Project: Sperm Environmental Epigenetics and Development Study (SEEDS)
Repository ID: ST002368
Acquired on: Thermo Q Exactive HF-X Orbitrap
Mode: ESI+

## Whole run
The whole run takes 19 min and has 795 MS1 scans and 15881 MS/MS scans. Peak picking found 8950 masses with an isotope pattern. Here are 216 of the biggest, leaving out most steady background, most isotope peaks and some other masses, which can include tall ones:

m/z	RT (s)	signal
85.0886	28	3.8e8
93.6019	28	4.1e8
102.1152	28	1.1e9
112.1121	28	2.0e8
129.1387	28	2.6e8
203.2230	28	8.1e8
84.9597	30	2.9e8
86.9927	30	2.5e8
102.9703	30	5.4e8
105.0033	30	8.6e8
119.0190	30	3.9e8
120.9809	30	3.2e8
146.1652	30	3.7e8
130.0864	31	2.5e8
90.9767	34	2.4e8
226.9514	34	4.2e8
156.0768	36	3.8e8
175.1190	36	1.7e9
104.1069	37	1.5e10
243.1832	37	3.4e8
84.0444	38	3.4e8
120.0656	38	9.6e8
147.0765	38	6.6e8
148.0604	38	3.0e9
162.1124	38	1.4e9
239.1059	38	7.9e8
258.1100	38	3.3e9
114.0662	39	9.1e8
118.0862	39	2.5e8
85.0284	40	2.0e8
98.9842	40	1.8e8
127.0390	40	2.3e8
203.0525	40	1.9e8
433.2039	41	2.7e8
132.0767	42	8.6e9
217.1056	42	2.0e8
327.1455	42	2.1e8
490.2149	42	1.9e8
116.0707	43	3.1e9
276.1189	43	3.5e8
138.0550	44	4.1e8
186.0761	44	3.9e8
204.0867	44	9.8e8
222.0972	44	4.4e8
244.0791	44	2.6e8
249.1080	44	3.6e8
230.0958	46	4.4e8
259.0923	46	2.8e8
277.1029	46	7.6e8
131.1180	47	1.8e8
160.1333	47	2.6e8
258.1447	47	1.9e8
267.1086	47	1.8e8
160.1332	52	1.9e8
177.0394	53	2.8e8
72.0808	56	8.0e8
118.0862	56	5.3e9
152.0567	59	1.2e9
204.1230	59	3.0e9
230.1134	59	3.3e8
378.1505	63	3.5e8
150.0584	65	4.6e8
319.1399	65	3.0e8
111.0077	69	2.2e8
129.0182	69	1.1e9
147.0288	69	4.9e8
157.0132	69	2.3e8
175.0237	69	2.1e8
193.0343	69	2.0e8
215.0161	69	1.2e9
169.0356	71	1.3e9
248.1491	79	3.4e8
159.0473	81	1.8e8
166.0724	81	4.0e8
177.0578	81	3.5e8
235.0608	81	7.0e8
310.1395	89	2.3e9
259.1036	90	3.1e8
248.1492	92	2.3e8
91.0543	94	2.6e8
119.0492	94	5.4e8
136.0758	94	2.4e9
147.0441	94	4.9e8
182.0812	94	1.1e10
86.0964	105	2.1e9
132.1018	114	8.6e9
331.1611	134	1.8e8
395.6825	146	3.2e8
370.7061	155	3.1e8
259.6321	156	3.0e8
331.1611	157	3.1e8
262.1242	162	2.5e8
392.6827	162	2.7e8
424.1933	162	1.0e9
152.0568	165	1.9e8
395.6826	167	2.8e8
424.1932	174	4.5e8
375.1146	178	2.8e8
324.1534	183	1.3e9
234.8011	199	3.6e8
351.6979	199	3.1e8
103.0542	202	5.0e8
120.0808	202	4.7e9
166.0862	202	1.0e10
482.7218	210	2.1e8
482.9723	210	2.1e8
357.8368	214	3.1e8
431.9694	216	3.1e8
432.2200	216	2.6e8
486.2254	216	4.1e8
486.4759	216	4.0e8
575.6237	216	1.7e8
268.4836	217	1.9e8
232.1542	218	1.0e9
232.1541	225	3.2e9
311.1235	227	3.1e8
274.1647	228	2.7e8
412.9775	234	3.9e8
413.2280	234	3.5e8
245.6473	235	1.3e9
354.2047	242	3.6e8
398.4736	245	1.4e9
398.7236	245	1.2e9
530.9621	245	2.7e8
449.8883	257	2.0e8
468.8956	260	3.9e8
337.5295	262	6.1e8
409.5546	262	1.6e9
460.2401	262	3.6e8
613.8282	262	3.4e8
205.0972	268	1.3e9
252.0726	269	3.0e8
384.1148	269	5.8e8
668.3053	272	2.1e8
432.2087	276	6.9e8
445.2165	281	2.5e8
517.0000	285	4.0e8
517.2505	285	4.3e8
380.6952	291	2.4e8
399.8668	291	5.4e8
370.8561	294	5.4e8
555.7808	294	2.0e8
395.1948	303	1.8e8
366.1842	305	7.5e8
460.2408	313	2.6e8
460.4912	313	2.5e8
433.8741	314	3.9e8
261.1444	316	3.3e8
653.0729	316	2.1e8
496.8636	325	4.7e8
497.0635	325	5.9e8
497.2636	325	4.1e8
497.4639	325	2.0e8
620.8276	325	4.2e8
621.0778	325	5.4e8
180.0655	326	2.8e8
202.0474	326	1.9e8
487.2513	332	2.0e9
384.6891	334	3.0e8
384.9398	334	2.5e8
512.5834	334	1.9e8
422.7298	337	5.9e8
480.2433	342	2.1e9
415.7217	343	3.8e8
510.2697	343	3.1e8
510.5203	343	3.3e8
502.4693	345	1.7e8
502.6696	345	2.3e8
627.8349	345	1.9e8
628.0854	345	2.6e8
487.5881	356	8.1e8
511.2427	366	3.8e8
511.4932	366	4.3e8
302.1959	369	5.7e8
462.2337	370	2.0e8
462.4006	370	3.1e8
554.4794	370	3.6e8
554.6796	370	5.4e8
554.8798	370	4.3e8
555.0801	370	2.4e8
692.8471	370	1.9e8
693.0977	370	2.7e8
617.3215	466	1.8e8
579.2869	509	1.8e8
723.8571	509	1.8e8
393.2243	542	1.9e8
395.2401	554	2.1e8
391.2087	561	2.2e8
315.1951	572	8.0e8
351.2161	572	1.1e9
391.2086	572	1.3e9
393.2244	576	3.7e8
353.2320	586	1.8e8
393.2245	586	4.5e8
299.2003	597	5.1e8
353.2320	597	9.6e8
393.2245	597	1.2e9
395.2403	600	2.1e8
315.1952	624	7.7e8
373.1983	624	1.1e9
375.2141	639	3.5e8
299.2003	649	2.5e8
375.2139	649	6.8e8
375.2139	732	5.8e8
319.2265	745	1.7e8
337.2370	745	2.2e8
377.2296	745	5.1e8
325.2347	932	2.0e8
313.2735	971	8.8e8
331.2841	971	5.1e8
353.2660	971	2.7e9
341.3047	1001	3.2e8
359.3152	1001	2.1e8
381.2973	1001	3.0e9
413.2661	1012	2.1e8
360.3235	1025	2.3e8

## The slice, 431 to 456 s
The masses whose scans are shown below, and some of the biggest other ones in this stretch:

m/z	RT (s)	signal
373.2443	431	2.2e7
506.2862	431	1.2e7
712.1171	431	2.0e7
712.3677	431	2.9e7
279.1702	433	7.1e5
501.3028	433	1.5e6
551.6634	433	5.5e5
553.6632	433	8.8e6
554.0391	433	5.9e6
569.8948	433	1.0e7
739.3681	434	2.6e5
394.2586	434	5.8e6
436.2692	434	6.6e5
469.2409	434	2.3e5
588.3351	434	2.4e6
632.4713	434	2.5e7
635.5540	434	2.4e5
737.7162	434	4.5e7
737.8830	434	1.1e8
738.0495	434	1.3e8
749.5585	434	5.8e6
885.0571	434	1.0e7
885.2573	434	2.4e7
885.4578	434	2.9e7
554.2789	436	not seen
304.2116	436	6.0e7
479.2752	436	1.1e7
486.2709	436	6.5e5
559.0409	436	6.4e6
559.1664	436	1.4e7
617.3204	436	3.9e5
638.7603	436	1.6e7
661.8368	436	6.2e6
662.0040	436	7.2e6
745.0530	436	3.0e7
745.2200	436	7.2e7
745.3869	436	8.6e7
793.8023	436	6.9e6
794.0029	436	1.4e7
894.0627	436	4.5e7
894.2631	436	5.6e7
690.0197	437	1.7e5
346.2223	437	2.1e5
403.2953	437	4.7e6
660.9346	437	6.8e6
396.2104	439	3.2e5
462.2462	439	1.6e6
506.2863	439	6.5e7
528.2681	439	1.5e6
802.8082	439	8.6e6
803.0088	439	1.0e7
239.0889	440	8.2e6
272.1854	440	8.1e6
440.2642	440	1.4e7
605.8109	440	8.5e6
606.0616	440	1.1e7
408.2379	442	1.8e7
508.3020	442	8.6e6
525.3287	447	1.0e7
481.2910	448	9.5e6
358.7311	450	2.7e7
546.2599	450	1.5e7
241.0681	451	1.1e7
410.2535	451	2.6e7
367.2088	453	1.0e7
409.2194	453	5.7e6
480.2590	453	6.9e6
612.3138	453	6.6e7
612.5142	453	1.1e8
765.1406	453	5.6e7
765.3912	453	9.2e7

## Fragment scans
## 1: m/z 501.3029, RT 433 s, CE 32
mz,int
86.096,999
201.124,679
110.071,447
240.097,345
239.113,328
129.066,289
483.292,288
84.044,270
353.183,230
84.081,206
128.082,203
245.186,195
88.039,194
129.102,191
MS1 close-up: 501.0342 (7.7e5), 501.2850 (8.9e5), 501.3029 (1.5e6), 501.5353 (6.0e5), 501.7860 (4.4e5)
C22H41N6O7+; most likely C22H40N6O7 as [M+H]+. No structure assigned. Confidence 0.93.
Fragment ions: 84.044 C4H6NO+; 84.081 C5H10N+; 86.096 C5H12N+; 88.039 C3H6NO2+; 110.071 C5H8N3+; 128.082 C5H10N3O+; 129.066 C5H9N2O2+; 129.102 C6H13N2O+; 201.124 C9H17N2O3+; 240.097 C8H12N6O3+•; 245.186 C12H25N2O3+; 353.183 C16H25N4O5+ loss of C6H16N2O2; 483.292 C22H39N6O6+ loss of H2O

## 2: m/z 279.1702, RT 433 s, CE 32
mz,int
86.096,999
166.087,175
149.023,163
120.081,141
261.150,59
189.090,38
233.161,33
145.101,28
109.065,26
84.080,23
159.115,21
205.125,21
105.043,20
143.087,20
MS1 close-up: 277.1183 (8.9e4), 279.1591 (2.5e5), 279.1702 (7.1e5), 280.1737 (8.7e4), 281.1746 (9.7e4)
Putatively H-Leu-Phe-OH (C15H22N2O3, [M+H]+): CC(C)CC(N)C(=O)NC(Cc1ccccc1)C(=O)O No standard was run, so an isomer is possible.
Fragment ions: 86.096 C5H12N+ loss of C10H11NO3; 120.081 C8H10N+ loss of C7H13NO3; 149.023 C8H5O3+ loss of C7H18N2; 166.087 C9H12NO2+ loss of C6H11NO

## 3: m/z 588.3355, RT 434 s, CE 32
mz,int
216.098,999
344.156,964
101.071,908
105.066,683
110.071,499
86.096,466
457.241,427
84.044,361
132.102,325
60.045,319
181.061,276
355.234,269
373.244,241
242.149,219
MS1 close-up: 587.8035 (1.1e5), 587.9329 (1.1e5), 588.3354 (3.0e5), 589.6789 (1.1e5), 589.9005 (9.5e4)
C25H46N7O9+; most likely C25H45N7O9 as [M+H]+. No structure assigned. Confidence 0.99. Likely class: Carboxylic acids and derivatives.
Fragment ions: 60.045 C2H6NO+; 84.044 C4H6NO+; 86.096 C5H12N+; 101.071 C4H9N2O+; 105.066 C3H9N2O2+; 110.071 C5H8N3+; 132.102 C6H14NO2+; 181.061 C8H9N2O3+; 216.098 C8H14N3O4+; 242.149 C11H20N3O3+; 344.156 C13H22N5O6+; 355.234 C17H31N4O4+; 373.244 C17H33N4O5+; 457.241 C19H33N6O7+ loss of C6H13NO2

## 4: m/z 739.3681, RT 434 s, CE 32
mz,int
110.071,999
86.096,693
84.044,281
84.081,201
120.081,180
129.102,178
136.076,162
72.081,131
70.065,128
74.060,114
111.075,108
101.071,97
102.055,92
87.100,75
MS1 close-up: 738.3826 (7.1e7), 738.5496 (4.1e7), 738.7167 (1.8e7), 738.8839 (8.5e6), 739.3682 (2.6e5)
Fragments with one fitting formula: 136.076 C8H10NO+, 129.102 C6H13N2O+, 120.081 C8H10N+, 110.071 C5H8N3+, 102.055 C4H8NO2+, 101.071 C4H9N2O+, 86.096 C5H12N+, 84.081 C5H10N+, 84.044 C4H6NO+, 74.060 C3H8NO+, 72.081 C4H10N+, 70.065 C4H8N+. Commonly read as 136.076 (tyrosine immonium), 120.081 (phenylalanine immonium), 110.071 (histidine immonium), though other structures fit. The spectrum may be mixed.

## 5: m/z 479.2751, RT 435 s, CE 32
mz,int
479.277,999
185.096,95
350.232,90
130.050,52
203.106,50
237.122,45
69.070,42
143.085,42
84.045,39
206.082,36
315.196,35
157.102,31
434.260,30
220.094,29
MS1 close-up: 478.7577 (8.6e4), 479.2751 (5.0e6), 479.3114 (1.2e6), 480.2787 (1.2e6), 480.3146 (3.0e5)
Ion formula probably C25H39N2O7+. Confidence 0.81.
Fragment ions: 69.070 C5H9+; 84.045 C4H6NO+; 130.050 C5H8NO3+; 143.085 C11H11+; 157.102 C12H13+; 185.096 C13H13O+; 203.106 C13H15O2+; 206.082 C11H12NO3+; 315.196 C20H27O3+ loss of C5H12N2O4; 350.232 C20H32NO4+ loss of C5H7NO3; 479.277 C25H39N2O7+ precursor

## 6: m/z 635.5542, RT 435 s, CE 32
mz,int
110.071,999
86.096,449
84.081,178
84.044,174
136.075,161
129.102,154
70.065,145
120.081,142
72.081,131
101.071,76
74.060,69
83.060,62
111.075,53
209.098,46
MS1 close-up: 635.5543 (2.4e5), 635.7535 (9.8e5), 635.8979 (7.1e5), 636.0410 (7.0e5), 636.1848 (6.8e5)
Fragments with one fitting formula: 129.102 C6H13N2O+, 120.081 C8H10N+, 110.071 C5H8N3+, 101.071 C4H9N2O+, 86.096 C5H12N+, 84.081 C5H10N+, 84.044 C4H6NO+, 83.060 C4H7N2+, 74.060 C3H8NO+, 72.081 C4H10N+, 70.065 C4H8N+. Commonly read as 110.071 (histidine immonium), 86.096 (leucine or isoleucine immonium), 84.081 (lysine or pipecolate immonium), though other structures fit. The spectrum may be mixed.

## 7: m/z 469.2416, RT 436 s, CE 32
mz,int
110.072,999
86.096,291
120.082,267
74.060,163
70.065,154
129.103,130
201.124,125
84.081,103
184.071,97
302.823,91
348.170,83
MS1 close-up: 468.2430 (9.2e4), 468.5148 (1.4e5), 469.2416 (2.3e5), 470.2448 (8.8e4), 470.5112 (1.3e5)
Fragments with one fitting formula: 129.103 C6H13N2O+, 110.072 C5H8N3+, 86.096 C5H12N+, 84.081 C5H10N+, 74.060 C3H8NO+, 70.065 C4H8N+. Commonly read as 110.072 (histidine immonium), 70.065 (proline immonium), though other structures fit. The spectrum may be mixed.

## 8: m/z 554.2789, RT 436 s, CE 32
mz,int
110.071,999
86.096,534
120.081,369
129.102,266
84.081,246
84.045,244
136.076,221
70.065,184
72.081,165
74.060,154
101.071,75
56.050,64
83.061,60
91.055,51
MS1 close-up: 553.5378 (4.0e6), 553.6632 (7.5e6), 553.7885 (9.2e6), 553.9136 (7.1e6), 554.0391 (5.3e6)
Fragments with one fitting formula: 136.076 C8H10NO+, 129.102 C6H13N2O+, 120.081 C8H10N+, 110.071 C5H8N3+, 101.071 C4H9N2O+, 91.055 C7H7+, 86.096 C5H12N+, 84.081 C5H10N+, 84.045 C4H6NO+, 83.061 C4H7N2+, 74.060 C3H8NO+, 72.081 C4H10N+, 70.065 C4H8N+, 56.050 C3H6N+. Commonly read as 136.076 (tyrosine immonium), 120.081 (phenylalanine immonium), 110.071 (histidine immonium), though other structures fit.

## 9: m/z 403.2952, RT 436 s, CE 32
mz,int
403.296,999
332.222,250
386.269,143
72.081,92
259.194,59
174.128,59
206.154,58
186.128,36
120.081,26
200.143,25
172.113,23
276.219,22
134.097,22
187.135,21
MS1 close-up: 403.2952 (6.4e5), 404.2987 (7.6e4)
Ion formula C24H39N2O3+; adduct and structure open. Confidence 0.91.
Fragment ions: 72.081 C4H10N+; 120.081 C8H10N+; 134.097 C9H12N+; 172.113 C12H14N+; 174.128 C12H16N+; 186.128 C13H16N+; 200.143 C14H18N+; 206.154 C13H20NO+ loss of C11H19NO2; 259.194 C17H25NO+•; 332.222 C20H30NO3+ loss of C4H9N; 386.269 C24H36NO3+ loss of NH3; 403.296 C24H39N2O3+ precursor

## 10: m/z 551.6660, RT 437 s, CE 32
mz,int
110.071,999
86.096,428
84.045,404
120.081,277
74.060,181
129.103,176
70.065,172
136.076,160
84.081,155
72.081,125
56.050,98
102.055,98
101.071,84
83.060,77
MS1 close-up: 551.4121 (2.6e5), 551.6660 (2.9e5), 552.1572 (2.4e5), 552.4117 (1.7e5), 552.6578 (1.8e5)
Fragments with one fitting formula: 136.076 C8H10NO+, 129.103 C6H13N2O+, 120.081 C8H10N+, 110.071 C5H8N3+, 102.055 C4H8NO2+, 101.071 C4H9N2O+, 86.096 C5H12N+, 84.081 C5H10N+, 84.045 C4H6NO+, 83.060 C4H7N2+, 74.060 C3H8NO+, 72.081 C4H10N+, 70.065 C4H8N+, 56.050 C3H6N+. Commonly read as 136.076 (tyrosine immonium), 120.081 (phenylalanine immonium), 110.071 (histidine immonium), though other structures fit. The spectrum may be mixed.

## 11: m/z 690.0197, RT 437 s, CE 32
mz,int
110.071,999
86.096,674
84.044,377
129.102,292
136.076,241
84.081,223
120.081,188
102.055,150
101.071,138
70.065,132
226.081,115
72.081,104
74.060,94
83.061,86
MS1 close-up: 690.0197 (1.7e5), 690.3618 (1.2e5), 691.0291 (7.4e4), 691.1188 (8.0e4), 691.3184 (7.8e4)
Fragments with one fitting formula: 136.076 C8H10NO+, 129.102 C6H13N2O+, 120.081 C8H10N+, 110.071 C5H8N3+, 102.055 C4H8NO2+, 101.071 C4H9N2O+, 86.096 C5H12N+, 84.081 C5H10N+, 84.044 C4H6NO+, 83.061 C4H7N2+, 74.060 C3H8NO+, 72.081 C4H10N+, 70.065 C4H8N+. Commonly read as 136.076 (tyrosine immonium), 120.081 (phenylalanine immonium), 110.071 (histidine immonium), though other structures fit.

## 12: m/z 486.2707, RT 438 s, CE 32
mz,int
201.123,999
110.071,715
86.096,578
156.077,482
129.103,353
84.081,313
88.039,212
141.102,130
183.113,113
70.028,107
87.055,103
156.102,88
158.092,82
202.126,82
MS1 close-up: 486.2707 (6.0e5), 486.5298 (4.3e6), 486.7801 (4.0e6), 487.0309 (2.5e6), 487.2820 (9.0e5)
Formula candidates: C25H36N5O5+ 0.17. Fragments with one fitting formula: 158.092 C6H12N3O2+, 156.102 C8H14NO2+, 156.077 C6H10N3O2+, 141.102 C7H13N2O+, 129.103 C6H13N2O+, 110.071 C5H8N3+, 88.039 C3H6NO2+, 87.055 C3H7N2O+, 86.096 C5H12N+, 84.081 C5H10N+, 70.028 C3H4NO+. Commonly read as 110.071 (histidine immonium), 86.096 (leucine or isoleucine immonium), 84.081 (lysine or pipecolate immonium), though other structures fit. The spectrum may be mixed.

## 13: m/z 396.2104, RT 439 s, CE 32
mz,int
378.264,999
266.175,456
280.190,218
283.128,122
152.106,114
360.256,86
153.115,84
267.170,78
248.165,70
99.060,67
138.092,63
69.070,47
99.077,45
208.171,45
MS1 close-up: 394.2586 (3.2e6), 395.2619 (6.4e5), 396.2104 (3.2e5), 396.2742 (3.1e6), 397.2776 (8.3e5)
Ion formula C17H31N3NaO6+; adduct and structure open. This scan alone may not settle the call. The spectrum may be mixed.

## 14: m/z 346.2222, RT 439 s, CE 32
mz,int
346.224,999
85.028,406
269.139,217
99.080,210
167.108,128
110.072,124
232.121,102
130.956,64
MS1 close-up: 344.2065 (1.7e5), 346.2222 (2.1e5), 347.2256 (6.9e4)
Ion formula C17H32NO6+; adduct and structure open. Confidence 0.95.
Fragment ions: 85.028 C4H5O2+; 99.080 C6H11O+; 269.139 C14H21O5+; 346.224 C17H32NO6+ precursor

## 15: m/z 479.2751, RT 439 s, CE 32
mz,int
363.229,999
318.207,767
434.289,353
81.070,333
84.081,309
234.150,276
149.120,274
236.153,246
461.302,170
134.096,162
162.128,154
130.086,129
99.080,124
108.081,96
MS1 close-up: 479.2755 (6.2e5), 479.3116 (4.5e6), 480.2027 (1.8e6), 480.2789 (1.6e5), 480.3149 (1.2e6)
Ion formula probably C25H39N2O7+. This scan alone may not settle the call. Confidence 0.79. The spectrum may be mixed.
Fragment ions: 81.070 C6H9+; 84.081 C5H10N+; 99.080 C6H11O+; 108.081 C7H10N+; 130.086 C6H12NO2+; 134.096 C9H12N+; 149.120 C10H15N+•; 162.128 C11H16N+; 234.150 C14H20NO2+; 318.207 C19H28NO3+ loss of C6H11NO4; 363.229 C20H31N2O4+ loss of C5H8O3

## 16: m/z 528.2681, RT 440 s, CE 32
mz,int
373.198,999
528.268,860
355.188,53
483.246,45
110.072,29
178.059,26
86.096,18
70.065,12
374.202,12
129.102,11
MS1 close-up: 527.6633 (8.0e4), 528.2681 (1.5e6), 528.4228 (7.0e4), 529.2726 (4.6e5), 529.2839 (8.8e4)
Ion formula probably C26H39N3NaO7+. Confidence 0.66.
Structure candidates for C26H39N3O7 [M+Na]+, most likely first: CCCCCC(O)C=CC1C(CC=CCCCC(=O)O)C(=O)CC1(O)n1cnc(CC(N)C(=O)O)c1 0.28; none of these 0.72
Fragment ions: 355.188 C20H28NaO4+ loss of C6H11N3O3; 483.246 C25H36N2NaO6+ loss of CH3NO; 528.268 C26H39N3NaO7+ precursor

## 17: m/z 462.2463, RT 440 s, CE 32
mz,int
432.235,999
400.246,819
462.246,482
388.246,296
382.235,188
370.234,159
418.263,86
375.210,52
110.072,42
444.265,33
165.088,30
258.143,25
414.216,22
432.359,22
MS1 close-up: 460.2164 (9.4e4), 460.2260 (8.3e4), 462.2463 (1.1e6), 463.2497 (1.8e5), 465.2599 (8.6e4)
Ion formula probably C23H37NNaO7+. This ion alone may not settle the call. Confidence 0.88.
Fragment ions: 370.234 C21H33NNaO3+ loss of C2H4O4; 382.235 C22H33NNaO3+ loss of CH4O4; 388.246 C21H35NNaO4+ loss of C2H2O3; 400.246 C22H35NNaO4+ loss of CH2O3; 432.235 C22H35NNaO6+ loss of CH2O; 462.246 C23H37NNaO7+ precursor

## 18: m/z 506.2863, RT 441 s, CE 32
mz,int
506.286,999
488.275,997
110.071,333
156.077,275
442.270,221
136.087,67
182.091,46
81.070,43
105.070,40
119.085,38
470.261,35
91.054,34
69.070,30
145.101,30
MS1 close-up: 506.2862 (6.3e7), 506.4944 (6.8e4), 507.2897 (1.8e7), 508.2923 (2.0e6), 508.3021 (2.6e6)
C26H40N3O7+; most likely C26H39N3O7 as [M+H]+. No structure assigned. Confidence 0.80.
Fragment ions: 81.070 C6H9+; 105.070 C8H9+; 110.071 C5H8N3+; 136.087 C7H10N3+; 156.077 C6H10N3O2+; 442.270 C25H36N3O4+ loss of CH2O2 + H2O; 488.275 C26H38N3O6+ loss of H2O; 506.286 C26H40N3O7+ precursor

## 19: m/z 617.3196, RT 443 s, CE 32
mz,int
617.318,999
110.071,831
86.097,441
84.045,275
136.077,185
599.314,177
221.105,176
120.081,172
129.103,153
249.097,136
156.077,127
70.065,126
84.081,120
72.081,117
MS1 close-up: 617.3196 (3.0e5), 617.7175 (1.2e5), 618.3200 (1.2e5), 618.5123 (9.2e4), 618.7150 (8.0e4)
Fragments with one fitting formula: 129.103 C6H13N2O+, 120.081 C8H10N+, 110.071 C5H8N3+, 86.097 C5H12N+, 84.081 C5H10N+, 84.045 C4H6NO+, 72.081 C4H10N+, 70.065 C4H8N+. Commonly read as 120.081 (phenylalanine immonium), 110.071 (histidine immonium), 86.097 (leucine or isoleucine immonium), though other structures fit.

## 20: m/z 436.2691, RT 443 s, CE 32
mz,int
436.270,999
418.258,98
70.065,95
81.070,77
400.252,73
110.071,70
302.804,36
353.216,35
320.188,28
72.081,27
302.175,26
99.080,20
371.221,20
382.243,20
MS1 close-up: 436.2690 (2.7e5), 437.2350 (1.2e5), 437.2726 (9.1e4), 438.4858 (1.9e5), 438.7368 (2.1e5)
Ion formula probably C24H38NO6+. This scan alone may not settle the call. Confidence 0.81.
Structure candidates for C24H37NO6 [M+H]+, most likely first: COc1ccccc1CCC(O)CCC1C(=NO)CC(O)C1CCCCCCC(=O)O 0.08; COc1ccccc1CCC(O)CCC1C(N=O)CC(O)C1CCCCCCC(=O)O 0.04; CCOC(=O)C12CCCC34C5CCC6(O)OC(CO)CC(CCC13O)(C56)C4N(CC)C2 0.04; none of these 0.84
Fragment ions: 70.065 C4H8N+; 72.081 C4H10N+; 81.070 C6H9+; 99.080 C6H11O+; 302.175 C18H24NO3+ loss of C6H14O3; 371.221 C23H31O4+; 418.258 C24H36NO5+ loss of H2O; 436.270 C24H38NO6+ precursor

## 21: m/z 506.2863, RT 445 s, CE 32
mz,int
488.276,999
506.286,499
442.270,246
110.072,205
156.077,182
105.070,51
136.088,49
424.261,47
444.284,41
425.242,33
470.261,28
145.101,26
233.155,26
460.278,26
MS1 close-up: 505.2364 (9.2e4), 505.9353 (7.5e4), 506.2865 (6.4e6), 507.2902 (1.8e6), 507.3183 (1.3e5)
C26H40N3O7+; most likely C26H39N3O7 as [M+H]+. No structure assigned. Confidence 0.80.
Fragment ions: 105.070 C8H9+; 110.072 C5H8N3+; 136.088 C7H10N3+; 156.077 C6H10N3O2+; 424.261 C25H34N3O3+; 442.270 C25H36N3O4+ loss of CH2O2 + H2O; 488.276 C26H38N3O6+ loss of H2O; 506.286 C26H40N3O7+ precursor

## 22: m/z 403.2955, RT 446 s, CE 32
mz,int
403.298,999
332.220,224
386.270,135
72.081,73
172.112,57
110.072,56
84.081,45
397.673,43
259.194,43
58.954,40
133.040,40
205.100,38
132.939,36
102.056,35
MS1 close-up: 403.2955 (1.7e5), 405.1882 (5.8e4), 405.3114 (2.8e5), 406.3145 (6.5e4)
Ion formula probably C24H39N2O3+. This scan alone may not settle the call.

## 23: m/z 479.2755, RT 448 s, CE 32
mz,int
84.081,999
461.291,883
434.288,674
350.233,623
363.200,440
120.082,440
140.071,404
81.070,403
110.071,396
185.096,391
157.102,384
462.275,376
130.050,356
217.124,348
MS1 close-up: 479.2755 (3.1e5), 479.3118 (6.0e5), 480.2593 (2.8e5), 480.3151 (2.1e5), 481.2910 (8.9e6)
Ion formula probably C25H39N2O7+. This scan alone may not settle the call. Confidence 0.79. The spectrum may be mixed.
Fragment ions: 81.070 C6H9+; 84.081 C5H10N+; 120.082 C8H10N+; 130.050 C5H8NO3+; 140.071 C7H10NO2+; 157.102 C12H13+; 185.096 C13H13O+; 350.233 C20H32NO4+ loss of C5H7NO3

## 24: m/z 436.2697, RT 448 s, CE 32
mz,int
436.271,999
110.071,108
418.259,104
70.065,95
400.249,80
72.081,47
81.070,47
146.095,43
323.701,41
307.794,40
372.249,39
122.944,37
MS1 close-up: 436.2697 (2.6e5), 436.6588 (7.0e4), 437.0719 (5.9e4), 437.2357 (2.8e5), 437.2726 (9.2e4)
Ion formula C24H38NO6+; adduct and structure open. This scan alone may not settle the call. Confidence 0.97.
Fragment ions: 70.065 C4H8N+; 72.081 C4H10N+; 81.070 C6H9+; 400.249 C24H34NO4+ loss of 2 H2O; 418.259 C24H36NO5+ loss of H2O; 436.271 C24H38NO6+ precursor

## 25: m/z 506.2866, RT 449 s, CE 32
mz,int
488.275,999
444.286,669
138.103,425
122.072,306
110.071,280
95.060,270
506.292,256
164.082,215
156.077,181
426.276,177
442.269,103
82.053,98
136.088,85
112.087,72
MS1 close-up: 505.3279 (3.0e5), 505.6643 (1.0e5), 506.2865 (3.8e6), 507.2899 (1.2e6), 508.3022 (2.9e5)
C26H40N3O7+; most likely C26H39N3O7 as [M+H]+. No structure assigned. Confidence 0.77.
Fragment ions: 95.060 C5H7N2+; 110.071 C5H8N3+; 112.087 C5H10N3+; 122.072 C6H8N3+; 136.088 C7H10N3+; 138.103 C7H12N3+; 156.077 C6H10N3O2+; 164.082 C8H10N3O+; 426.276 C25H36N3O3+ loss of CH4O4; 442.269 C22H38N2O7+•; 444.286 C25H38N3O4+ loss of CH2O3; 488.275 C26H38N3O6+ loss of H2O; 506.292 C26H40N3O7+ precursor

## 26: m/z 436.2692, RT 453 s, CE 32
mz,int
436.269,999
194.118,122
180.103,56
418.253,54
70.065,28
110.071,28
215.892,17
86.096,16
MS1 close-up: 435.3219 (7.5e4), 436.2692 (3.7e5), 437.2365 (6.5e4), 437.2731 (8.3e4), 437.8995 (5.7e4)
Ion formula C24H38NO6+; adduct and structure open. This scan alone may not settle the call. Confidence 0.97.
Fragment ions: 70.065 C4H8N+; 86.096 C5H12N+; 180.103 C10H14NO2+; 194.118 C11H16NO2+; 436.269 C24H38NO6+ precursor

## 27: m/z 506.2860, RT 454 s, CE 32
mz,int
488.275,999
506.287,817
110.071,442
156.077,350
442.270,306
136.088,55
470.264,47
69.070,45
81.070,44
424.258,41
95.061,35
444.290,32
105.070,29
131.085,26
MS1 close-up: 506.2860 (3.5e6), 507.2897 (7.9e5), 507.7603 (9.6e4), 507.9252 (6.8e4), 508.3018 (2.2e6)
C26H40N3O7+; most likely C26H39N3O7 as [M+H]+. No structure assigned. Confidence 0.81.
Fragment ions: 69.070 C5H9+; 81.070 C6H9+; 110.071 C5H8N3+; 136.088 C7H10N3+; 156.077 C6H10N3O2+; 424.258 C25H34N3O3+; 442.270 C25H36N3O4+ loss of CH2O2 + H2O; 470.264 C26H36N3O5+ loss of 2 H2O; 488.275 C26H38N3O6+ loss of H2O; 506.287 C26H40N3O7+ precursor

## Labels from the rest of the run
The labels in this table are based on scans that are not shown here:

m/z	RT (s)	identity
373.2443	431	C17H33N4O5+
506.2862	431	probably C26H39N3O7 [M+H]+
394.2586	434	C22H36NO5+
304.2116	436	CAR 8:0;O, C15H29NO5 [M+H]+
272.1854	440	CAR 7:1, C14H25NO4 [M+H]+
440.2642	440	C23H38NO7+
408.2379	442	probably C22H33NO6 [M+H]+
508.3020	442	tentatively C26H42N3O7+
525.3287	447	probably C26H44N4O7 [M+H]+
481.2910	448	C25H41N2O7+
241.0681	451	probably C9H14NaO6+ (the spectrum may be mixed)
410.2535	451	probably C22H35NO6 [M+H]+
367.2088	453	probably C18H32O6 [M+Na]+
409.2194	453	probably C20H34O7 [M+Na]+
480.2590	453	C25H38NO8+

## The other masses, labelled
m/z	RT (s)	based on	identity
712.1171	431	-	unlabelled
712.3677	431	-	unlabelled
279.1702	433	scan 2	putatively H-Leu-Phe-OH or an isomer, C15H22N2O3 [M+H]+
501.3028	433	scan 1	probably C22H40N6O7 [M+H]+
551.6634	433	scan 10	unlabelled
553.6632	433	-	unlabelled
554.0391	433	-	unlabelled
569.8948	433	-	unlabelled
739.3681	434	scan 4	unlabelled
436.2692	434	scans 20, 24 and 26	tentatively C24H38NO6+
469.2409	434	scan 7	unlabelled
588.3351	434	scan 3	probably C25H45N7O9 [M+H]+
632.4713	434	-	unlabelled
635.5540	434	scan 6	unlabelled
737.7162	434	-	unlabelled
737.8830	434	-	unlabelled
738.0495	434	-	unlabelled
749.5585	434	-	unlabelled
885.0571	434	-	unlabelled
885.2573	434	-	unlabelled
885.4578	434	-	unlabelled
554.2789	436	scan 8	unlabelled
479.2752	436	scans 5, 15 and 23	tentatively C25H39N2O7+
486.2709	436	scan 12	unlabelled
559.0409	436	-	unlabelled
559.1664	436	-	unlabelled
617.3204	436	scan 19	unlabelled
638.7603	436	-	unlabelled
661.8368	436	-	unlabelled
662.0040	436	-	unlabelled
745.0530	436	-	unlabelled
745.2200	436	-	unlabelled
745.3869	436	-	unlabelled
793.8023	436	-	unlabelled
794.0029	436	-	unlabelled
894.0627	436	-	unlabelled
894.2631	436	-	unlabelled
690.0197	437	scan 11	unlabelled
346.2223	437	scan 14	C17H32NO6+
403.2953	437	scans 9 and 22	C24H39N2O3+
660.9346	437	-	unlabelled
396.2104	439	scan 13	probably C17H31N3NaO6+ (the spectrum may be mixed)
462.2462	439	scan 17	tentatively C23H37NNaO7+
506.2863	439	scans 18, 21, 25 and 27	probably C26H39N3O7 [M+H]+
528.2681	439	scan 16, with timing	probably [M+Na]+ of the molecule that gives 506.2863 (C26H39N3O7)
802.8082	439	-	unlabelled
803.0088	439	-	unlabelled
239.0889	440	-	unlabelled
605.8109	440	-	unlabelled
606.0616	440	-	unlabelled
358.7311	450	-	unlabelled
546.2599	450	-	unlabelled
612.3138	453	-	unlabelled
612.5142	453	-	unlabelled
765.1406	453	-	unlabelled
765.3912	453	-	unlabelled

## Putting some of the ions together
- At 439 s, 2 masses probably come from one molecule, C26H39N3O7: 506.2863 [M+H]+ and 528.2681 [M+Na]+.